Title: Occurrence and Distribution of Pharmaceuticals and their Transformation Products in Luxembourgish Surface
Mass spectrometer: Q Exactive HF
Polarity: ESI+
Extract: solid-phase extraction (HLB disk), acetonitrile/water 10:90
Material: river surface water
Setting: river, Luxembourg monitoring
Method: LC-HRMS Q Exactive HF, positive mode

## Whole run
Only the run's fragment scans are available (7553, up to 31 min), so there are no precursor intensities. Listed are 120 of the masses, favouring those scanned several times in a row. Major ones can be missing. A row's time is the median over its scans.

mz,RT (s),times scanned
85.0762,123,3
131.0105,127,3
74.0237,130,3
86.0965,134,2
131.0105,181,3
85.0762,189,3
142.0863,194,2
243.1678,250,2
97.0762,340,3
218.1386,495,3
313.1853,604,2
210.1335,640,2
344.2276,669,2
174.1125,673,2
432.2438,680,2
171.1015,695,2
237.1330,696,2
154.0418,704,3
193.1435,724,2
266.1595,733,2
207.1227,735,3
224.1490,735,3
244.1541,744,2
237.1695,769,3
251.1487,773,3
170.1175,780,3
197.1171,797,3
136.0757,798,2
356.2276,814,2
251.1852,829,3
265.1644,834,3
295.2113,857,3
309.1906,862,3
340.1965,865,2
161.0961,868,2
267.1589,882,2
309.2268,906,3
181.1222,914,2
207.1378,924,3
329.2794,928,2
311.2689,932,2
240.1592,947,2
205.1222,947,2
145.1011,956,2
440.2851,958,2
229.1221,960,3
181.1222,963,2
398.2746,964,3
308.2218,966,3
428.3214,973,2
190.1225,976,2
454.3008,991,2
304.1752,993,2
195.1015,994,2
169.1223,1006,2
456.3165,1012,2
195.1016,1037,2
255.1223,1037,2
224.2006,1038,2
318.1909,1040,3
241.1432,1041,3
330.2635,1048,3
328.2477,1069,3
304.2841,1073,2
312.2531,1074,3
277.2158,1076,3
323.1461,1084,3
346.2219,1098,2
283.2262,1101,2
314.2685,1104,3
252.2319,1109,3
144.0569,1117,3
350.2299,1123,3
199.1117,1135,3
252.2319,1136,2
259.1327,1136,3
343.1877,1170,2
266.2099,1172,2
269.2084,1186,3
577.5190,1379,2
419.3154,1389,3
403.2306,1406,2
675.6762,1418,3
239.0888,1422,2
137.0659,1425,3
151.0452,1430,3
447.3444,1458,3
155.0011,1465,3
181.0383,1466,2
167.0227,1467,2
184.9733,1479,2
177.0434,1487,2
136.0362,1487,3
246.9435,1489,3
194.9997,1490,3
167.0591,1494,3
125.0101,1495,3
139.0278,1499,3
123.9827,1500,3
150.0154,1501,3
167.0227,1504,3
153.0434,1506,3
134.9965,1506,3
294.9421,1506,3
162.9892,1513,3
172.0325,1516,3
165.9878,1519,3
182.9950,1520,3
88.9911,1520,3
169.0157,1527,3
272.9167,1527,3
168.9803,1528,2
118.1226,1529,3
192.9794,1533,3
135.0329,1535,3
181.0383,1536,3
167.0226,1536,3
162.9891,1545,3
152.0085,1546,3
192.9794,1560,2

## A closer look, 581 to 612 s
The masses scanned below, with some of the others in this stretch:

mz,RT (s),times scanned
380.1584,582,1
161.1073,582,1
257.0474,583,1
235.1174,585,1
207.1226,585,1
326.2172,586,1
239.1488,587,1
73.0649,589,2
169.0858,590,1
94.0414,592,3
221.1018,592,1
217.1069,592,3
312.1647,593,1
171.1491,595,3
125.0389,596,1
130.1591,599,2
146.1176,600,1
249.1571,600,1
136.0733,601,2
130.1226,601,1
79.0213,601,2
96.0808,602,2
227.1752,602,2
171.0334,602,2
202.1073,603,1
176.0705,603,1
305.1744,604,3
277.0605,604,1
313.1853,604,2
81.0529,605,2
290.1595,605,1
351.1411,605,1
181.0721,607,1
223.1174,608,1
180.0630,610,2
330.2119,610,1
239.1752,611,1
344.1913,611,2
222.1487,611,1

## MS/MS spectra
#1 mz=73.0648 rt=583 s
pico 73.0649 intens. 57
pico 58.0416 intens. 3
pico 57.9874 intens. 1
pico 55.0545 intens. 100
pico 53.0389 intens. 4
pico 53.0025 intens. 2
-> Ion C4H9O+, likely [M+H]+ of C4H8O; structure open. Likely class: Organooxygen compounds.
Possible structures for C4H8O [M+H]+ (probability):
Butanone, CCC(C)=O: 0.47
2-methylpropanal, CC(C)C=O: 0.11
something else: 0.42
Peaks:
m/z 55.0545 C4H7+ (H2O lost)
m/z 73.0649 C4H9O+ (precursor)

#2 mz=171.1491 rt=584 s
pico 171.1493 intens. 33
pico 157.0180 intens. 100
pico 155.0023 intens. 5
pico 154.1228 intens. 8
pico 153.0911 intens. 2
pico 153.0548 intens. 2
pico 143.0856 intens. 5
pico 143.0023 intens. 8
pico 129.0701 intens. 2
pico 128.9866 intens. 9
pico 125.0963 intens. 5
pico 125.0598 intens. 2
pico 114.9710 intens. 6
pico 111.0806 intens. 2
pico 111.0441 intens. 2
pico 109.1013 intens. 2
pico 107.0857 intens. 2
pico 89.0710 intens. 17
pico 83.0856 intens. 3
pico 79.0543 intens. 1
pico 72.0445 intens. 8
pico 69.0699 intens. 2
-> Best ion formula, uncertain: C9H19N2O+. Some main peaks are unassigned, so the spectrum may be mixed.

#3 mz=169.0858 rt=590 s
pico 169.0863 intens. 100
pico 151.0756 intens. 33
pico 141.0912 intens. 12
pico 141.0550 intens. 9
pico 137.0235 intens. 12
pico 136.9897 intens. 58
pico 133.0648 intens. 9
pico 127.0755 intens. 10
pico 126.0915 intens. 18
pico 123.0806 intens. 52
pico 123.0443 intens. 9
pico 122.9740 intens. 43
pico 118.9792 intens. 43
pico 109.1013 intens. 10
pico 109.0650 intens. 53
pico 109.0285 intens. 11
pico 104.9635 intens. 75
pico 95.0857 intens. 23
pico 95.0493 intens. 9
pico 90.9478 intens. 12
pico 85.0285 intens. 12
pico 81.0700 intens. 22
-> Ion C9H13O3+, likely [M+H]+ of C9H12O3; structure open.
Possible structures for C9H12O3 [M+H]+ (probability):
Epoxyoxophorone, CC1(C)CC(=O)C2OC2(C)C1=O: 0.10
something else: 0.90
Peaks:
m/z 81.0700 C6H9+ (C3H4O3 lost)
m/z 85.0285 C4H5O2+ (C5H8O lost)
m/z 95.0493 C6H7O+ (C3H6O2 lost)
m/z 95.0857 C7H11+ (C2H2O3 lost)
m/z 109.0285 C6H5O2+ (C3H8O lost)
m/z 109.0650 C7H9O+ (C2H4O2 lost)
m/z 123.0443 C7H7O2+ (C2H6O lost)
m/z 123.0806 C8H11O+ (CH2O2 lost)
m/z 127.0755 C7H11O2+ (C2H2O lost)
m/z 133.0648 C9H9O+ (2 H2O lost)
m/z 141.0550 C7H9O3+ (C2H4 lost)
m/z 141.0912 C8H13O2+ (CO lost)
m/z 151.0756 C9H11O2+ (H2O lost)
m/z 169.0863 C9H13O3+ (precursor)

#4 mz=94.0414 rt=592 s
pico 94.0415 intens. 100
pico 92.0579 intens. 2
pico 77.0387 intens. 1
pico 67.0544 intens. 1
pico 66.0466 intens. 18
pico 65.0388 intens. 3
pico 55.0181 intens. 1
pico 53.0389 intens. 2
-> Precursor loses CO to 66.0466. Low-mass fragments fit 77.0387 C6H5+, 65.0388 C5H5+, 53.0389 C4H5+.

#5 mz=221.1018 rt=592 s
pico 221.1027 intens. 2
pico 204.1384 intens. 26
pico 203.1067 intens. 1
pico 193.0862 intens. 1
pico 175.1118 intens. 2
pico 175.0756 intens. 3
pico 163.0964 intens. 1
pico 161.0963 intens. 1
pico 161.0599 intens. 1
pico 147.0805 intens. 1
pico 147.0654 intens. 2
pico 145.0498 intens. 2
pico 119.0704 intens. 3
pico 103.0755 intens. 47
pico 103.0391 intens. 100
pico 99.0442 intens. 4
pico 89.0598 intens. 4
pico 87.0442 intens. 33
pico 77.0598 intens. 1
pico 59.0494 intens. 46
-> Ion C9H17O6+, likely [M+H]+ of C9H16O6; structure open.
Peaks:
m/z 59.0494 C3H7O+
m/z 87.0442 C4H7O2+
m/z 103.0391 C4H7O3+
m/z 103.0755 C5H11O2+
m/z 221.1027 C9H17O6+ (precursor)

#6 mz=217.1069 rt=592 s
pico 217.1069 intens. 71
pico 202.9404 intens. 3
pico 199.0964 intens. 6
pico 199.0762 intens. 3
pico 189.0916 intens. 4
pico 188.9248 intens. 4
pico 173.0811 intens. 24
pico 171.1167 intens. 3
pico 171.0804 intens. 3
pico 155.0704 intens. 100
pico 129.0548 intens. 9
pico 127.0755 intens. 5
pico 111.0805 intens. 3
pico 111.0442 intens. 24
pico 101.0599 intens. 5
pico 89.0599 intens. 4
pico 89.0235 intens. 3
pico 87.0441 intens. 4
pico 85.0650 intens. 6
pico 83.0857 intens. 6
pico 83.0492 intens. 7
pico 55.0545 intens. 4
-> Composition C10H17O5+; not identified further.
Peaks:
m/z 83.0492 C5H7O+
m/z 83.0857 C6H11+
m/z 85.0650 C5H9O+
m/z 101.0599 C5H9O2+
m/z 111.0442 C6H7O2+
m/z 127.0755 C7H11O2+ (C3H6O3 lost)
m/z 129.0548 C6H9O3+ (C4H8O2 lost)
m/z 155.0704 C8H11O3+ (C2H6O2 lost)
m/z 173.0811 C8H13O4+ (C2H4O lost)
m/z 199.0964 C10H15O4+ (H2O lost)
m/z 217.1069 C10H17O5+ (precursor)

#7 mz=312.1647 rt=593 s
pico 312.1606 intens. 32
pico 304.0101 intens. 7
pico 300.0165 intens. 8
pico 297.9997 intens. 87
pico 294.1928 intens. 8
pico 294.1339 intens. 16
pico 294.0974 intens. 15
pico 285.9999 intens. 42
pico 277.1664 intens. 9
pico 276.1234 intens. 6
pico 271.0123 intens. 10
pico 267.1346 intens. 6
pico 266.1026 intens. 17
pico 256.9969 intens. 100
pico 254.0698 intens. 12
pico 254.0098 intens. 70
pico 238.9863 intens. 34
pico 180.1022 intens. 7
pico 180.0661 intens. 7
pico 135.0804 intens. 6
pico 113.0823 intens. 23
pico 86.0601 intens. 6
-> Low-mass fragments fit 113.0823 C4H9N4+, 86.0601 C4H8NO+.

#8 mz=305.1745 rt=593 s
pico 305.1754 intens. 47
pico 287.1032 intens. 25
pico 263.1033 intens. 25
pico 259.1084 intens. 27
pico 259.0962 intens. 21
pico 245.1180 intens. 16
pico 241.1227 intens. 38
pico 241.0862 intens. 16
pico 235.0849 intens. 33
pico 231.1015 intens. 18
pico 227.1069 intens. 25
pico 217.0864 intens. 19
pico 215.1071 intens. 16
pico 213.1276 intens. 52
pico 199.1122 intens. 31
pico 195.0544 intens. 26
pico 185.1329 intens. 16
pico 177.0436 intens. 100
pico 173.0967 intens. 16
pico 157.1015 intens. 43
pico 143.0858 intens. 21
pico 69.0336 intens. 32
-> Ion C18H25O4+, likely [M+H]+ of C18H24O4; structure open. A better scan would help confirm this.
Peaks:
m/z 69.0336 C4H5O+
m/z 143.0858 C11H11+
m/z 157.1015 C12H13+
m/z 173.0967 C12H13O+
m/z 185.1329 C14H17+
m/z 199.1122 C14H15O+
m/z 213.1276 C15H17O+ (C3H8O3 lost)
m/z 215.1071 C14H15O2+ (C4H10O2 lost)
m/z 217.0864 C13H13O3+ (C5H12O lost)
m/z 227.1069 C15H15O2+
m/z 231.1015 C14H15O3+ (C4H10O lost)
m/z 241.1227 C16H17O2+
m/z 245.1180 C15H17O3+ (C3H8O lost)
m/z 305.1754 C18H25O4+ (precursor)

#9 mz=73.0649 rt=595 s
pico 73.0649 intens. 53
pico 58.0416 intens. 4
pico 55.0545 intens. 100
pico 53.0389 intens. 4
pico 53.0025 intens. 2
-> Ion C4H9O+, likely [M+H]+ of C4H8O; structure open. Likely class: Organooxygen compounds.
Possible structures for C4H8O [M+H]+ (probability):
Butanone, CCC(C)=O: 0.47
2-methylpropanal, CC(C)C=O: 0.11
something else: 0.42
Peaks:
m/z 55.0545 C4H7+ (H2O lost)
m/z 73.0649 C4H9O+ (precursor)

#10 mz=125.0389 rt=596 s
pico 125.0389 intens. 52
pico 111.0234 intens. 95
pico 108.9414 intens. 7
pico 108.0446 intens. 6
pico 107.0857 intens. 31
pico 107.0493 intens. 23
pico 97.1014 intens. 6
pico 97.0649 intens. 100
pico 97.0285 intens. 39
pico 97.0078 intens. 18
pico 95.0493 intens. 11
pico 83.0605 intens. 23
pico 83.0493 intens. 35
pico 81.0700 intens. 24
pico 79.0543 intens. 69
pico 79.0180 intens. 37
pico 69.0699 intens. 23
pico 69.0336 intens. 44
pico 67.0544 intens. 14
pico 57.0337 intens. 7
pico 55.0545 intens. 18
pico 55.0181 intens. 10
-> Precursor loses C2H4 to 97.0078.

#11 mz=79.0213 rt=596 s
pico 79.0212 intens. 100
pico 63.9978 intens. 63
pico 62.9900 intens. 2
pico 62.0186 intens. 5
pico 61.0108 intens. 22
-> C2H6OS, seen as [M+H]+; assigned to Dimethyl sulfoxide, C[S+](C)[O-].
Possible structures for C2H6OS [M+H]+ (probability):
Dimethyl sulfoxide, C[S+](C)[O-]: 0.90
something else: 0.10
Peaks:
m/z 61.0108 C2H5S+ (H2O lost)
m/z 79.0212 C2H7OS+ (precursor)

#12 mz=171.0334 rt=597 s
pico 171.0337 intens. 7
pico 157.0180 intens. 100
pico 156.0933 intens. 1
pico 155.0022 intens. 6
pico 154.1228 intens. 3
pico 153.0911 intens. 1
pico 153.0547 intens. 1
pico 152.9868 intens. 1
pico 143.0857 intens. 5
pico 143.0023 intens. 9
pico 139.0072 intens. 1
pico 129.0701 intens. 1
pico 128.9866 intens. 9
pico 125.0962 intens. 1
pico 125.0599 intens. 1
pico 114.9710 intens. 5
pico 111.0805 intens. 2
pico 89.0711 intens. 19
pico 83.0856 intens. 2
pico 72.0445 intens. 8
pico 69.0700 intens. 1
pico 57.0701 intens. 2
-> Likely calcium adduct ion: CaC7H10NNa+.

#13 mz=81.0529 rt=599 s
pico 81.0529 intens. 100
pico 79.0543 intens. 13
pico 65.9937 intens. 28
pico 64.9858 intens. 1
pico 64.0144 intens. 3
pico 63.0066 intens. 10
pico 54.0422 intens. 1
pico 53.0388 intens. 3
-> Best ion formula, uncertain: C5H6N+. What was isolated is the M+1 isotope of that ion.

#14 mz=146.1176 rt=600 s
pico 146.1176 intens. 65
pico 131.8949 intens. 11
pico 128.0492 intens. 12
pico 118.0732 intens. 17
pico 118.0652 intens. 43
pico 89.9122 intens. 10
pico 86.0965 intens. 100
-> Composition C7H16NO2+; not identified further. Likely class: Carboxylic acids and derivatives. A better scan would help confirm this.
Peaks:
m/z 86.0965 C5H12N+ (C2H4O2 lost)
m/z 146.1176 C7H16NO2+ (precursor)

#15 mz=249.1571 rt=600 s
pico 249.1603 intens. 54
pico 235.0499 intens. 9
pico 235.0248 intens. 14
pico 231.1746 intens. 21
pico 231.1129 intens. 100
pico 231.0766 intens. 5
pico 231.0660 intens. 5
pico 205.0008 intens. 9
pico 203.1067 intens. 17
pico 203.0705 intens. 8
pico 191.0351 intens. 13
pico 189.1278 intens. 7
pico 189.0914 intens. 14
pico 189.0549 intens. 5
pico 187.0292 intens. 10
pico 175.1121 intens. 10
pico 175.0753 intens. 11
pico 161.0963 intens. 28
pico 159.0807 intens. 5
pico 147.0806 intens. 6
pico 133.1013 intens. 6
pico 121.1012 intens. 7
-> Low-mass fragments fit 121.1012 C9H13+.

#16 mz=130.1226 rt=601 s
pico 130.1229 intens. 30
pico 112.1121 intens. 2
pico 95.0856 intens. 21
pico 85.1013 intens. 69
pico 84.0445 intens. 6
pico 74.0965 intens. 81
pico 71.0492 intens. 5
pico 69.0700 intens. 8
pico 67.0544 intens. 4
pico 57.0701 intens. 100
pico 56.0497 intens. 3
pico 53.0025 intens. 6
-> Composition C7H16NO+; not identified further.
Peaks:
m/z 57.0701 C4H9+ (C3H7NO lost)
m/z 67.0544 C5H7+
m/z 69.0700 C5H9+ (C2H7NO lost)
m/z 71.0492 C4H7O+ (C3H9N lost)
m/z 74.0965 C4H12N+ (C3H4O lost)
m/z 85.1013 C6H13+ (CH3NO lost)
m/z 95.0856 C7H11+ (H2O + NH3 lost)
m/z 130.1229 C7H16NO+ (precursor)

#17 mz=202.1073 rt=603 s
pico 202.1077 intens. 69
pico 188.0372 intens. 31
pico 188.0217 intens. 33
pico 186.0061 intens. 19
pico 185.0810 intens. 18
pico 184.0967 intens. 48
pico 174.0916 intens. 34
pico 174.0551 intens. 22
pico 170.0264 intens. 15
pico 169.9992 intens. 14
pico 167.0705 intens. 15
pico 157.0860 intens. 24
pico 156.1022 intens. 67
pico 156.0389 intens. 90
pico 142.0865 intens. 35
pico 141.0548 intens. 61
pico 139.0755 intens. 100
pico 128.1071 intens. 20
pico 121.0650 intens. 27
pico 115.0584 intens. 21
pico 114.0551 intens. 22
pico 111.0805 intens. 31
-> Composition C9H16NO4+; not identified further.
Peaks:
m/z 111.0805 C7H11O+ (C2H5NO3 lost)
m/z 114.0551 C5H8NO2+ (C4H8O2 lost)
m/z 121.0650 C8H9O+
m/z 128.1071 C7H14NO+ (C2H2O3 lost)
m/z 139.0755 C8H11O2+ (CH5NO2 lost)
m/z 141.0548 C7H9O3+ (C2H7NO lost)
m/z 142.0865 C7H12NO2+ (C2H4O2 lost)
m/z 156.1022 C8H14NO2+ (CH2O2 lost)
m/z 157.0860 C8H13O3+ (CH3NO lost)
m/z 167.0705 C9H11O3+ (H2O + NH3 lost)
m/z 184.0967 C9H14NO3+ (H2O lost)
m/z 185.0810 C9H13O4+ (NH3 lost)
m/z 202.1077 C9H16NO4+ (precursor)

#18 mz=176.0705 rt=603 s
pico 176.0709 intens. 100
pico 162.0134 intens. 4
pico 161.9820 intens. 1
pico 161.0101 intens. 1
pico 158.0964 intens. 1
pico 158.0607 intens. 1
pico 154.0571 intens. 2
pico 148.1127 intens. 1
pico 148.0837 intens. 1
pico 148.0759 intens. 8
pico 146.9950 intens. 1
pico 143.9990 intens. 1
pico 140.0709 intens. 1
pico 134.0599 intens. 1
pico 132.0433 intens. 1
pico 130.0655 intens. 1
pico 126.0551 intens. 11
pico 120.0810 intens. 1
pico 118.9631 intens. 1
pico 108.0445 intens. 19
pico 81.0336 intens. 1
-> Composition C10H10NO2+; not identified further.
Peaks:
m/z 108.0445 C6H6NO+ (C4H4O lost)
m/z 120.0810 C8H10N+ (C2O2 lost)
m/z 126.0551 C6H8NO2+ (C4H2 lost)
m/z 130.0655 C9H8N+ (CH2O2 lost)
m/z 134.0599 C8H8NO+ (C2H2O lost)
m/z 148.0759 C9H10NO+ (CO lost)
m/z 176.0709 C10H10NO2+ (precursor)

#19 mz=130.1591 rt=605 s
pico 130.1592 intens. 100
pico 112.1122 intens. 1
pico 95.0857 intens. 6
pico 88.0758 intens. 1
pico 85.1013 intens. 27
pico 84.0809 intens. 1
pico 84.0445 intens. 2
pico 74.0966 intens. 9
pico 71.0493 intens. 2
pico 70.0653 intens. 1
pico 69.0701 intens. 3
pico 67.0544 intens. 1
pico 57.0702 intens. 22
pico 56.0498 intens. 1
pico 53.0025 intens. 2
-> Composition C8H20N+; not identified further. Likely class: Organonitrogen compounds.
Peaks:
m/z 57.0702 C4H9+ (C4H11N lost)
m/z 69.0701 C5H9+
m/z 74.0966 C4H12N+ (C4H8 lost)
m/z 85.1013 C6H13+ (C2H7N lost)
m/z 130.1592 C8H20N+ (precursor)

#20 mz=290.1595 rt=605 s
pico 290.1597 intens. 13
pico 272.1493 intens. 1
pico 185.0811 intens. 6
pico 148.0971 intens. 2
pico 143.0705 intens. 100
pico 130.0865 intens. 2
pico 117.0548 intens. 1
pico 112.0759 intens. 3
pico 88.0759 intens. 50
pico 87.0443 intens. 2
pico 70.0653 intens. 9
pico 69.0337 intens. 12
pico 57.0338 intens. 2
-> Ion C13H24NO6+, likely [M+H]+ of C13H23NO6; structure open.
Peaks:
m/z 69.0337 C4H5O+
m/z 70.0653 C4H8N+
m/z 88.0759 C4H10NO+
m/z 143.0705 C7H11O3+
m/z 185.0811 C9H13O4+
m/z 290.1597 C13H24NO6+ (precursor)

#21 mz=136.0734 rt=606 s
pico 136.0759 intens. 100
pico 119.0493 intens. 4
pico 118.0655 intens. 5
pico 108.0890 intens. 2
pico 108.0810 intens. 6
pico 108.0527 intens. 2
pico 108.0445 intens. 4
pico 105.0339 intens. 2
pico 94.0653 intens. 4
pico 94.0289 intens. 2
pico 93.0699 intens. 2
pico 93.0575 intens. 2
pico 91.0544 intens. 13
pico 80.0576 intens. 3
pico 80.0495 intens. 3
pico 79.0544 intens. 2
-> Composition C8H10NO+; not identified further.
Peaks:
m/z 79.0544 C6H7+ (C2H3NO lost)
m/z 80.0495 C5H6N+ (C3H4O lost)
m/z 91.0544 C7H7+ (CH3NO lost)
m/z 93.0699 C7H9+ (HNCO lost)
m/z 94.0289 C5H4NO+ (C3H6 lost)
m/z 94.0653 C6H8N+ (C2H2O lost)
m/z 105.0339 C7H5O+ (CH5N lost)
m/z 108.0445 C6H6NO+ (C2H4 lost)
m/z 108.0810 C7H10N+ (CO lost)
m/z 118.0655 C8H8N+ (H2O lost)
m/z 119.0493 C8H7O+ (NH3 lost)
m/z 136.0759 C8H10NO+ (precursor)

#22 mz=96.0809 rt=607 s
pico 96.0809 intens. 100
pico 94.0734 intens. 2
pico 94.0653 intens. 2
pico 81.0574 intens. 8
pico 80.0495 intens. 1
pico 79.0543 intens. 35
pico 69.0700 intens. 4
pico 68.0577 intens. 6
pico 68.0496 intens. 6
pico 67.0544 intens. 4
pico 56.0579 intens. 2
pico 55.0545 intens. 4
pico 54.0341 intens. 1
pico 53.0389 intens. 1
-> Composition C6H10N+; not identified further.
Peaks:
m/z 53.0389 C4H5+ (C2H5N lost)
m/z 55.0545 C4H7+ (C2H3N lost)
m/z 67.0544 C5H7+ (CH3N lost)
m/z 68.0496 C4H6N+ (C2H4 lost)
m/z 69.0700 C5H9+ (HCN lost)
m/z 79.0543 C6H7+ (NH3 lost)

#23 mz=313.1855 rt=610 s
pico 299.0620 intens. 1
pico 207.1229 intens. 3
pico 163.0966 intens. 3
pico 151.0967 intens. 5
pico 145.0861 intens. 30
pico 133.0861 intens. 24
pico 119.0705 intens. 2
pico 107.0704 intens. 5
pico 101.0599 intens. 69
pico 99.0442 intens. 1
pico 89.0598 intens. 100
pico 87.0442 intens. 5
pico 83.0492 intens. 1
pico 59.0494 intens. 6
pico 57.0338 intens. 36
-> Ion C13H29O8+, likely [M+H]+ of C13H28O8; structure open. Likely class: Glycerolipids.
Possible structures for C13H28O8 [M+H]+ (probability):
OCCOCCOCCOCC(O)COCCOCCO (in silico): 0.13
OCCOCCOCCOCC(CO)OCCOCCO: 0.08
OCCOCCOCC(COCCO)OCCOCCO: 0.04
pentaerythritol ethoxylate (3/4 EO/OH), OCCOCC(COCCO)(COCCO)COCCO: 0.03
something else: 0.72
Peaks:
m/z 57.0338 C3H5O+
m/z 59.0494 C3H7O+
m/z 87.0442 C4H7O2+
m/z 89.0598 C4H9O2+
m/z 101.0599 C5H9O2+
m/z 107.0704 C4H11O3+
m/z 133.0861 C6H13O3+
m/z 145.0861 C7H13O3+
m/z 151.0967 C6H15O4+

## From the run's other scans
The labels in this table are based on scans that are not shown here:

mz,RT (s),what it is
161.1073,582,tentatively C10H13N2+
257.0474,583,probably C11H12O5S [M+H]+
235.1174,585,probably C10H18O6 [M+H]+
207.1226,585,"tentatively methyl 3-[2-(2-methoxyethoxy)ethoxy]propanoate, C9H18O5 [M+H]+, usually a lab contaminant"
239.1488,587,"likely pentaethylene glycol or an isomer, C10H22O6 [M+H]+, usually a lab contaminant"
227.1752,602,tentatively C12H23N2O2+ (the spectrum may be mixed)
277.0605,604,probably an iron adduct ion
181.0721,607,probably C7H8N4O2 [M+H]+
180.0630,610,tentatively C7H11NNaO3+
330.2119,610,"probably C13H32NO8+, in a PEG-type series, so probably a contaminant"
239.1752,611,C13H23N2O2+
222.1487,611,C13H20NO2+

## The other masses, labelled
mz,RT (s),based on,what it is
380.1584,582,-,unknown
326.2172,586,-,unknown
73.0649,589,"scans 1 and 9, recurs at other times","probably C4H8O [M+H]+ (perhaps background, or a peak's tail)"
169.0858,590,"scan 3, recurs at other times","probably C9H12O3 [M+H]+ (perhaps background, or a peak's tail)"
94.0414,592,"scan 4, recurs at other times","unknown (perhaps background, or a peak's tail)"
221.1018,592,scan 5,probably C9H16O6 [M+H]+
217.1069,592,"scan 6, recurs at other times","C10H17O5+ (perhaps background, or a peak's tail)"
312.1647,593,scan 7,unknown
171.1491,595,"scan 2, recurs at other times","tentatively C9H19N2O+ (the spectrum may be mixed) (perhaps background, or a peak's tail)"
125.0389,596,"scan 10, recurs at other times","unknown (perhaps background, or a peak's tail)"
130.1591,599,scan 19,C8H20N+
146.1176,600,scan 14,probably C7H16NO2+
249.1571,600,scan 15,unknown
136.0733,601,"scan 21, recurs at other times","C8H10NO+ (perhaps background, or a peak's tail)"
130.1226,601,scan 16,C7H16NO+
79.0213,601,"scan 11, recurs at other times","Dimethyl sulfoxide, C2H6OS [M+H]+, usually a lab contaminant (perhaps background, or a peak's tail)"
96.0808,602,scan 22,C6H10N+
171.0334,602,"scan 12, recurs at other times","probably a calcium adduct ion (perhaps background, or a peak's tail)"
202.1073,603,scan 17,C9H16NO4+
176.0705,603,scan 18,C10H10NO2+
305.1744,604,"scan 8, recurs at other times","probably C18H24O4 [M+H]+ (perhaps background, or a peak's tail)"
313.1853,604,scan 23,probably C13H28O8 [M+H]+
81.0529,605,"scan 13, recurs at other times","perhaps an isotope peak of C5H6N+ (perhaps background, or a peak's tail)"
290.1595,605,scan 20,probably C13H23NO6 [M+H]+
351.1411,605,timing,probably [M+K]+ of the molecule that gives 313.1853 (C13H28O8)
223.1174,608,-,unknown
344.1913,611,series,"likely a PEG-type polymer or detergent, in a series 44.026 Da apart in neutral mass"

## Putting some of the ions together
- At 604 s, 2 masses probably come from one molecule, C13H28O8: 313.1853 [M+H]+ and 351.1411 [M+K]+.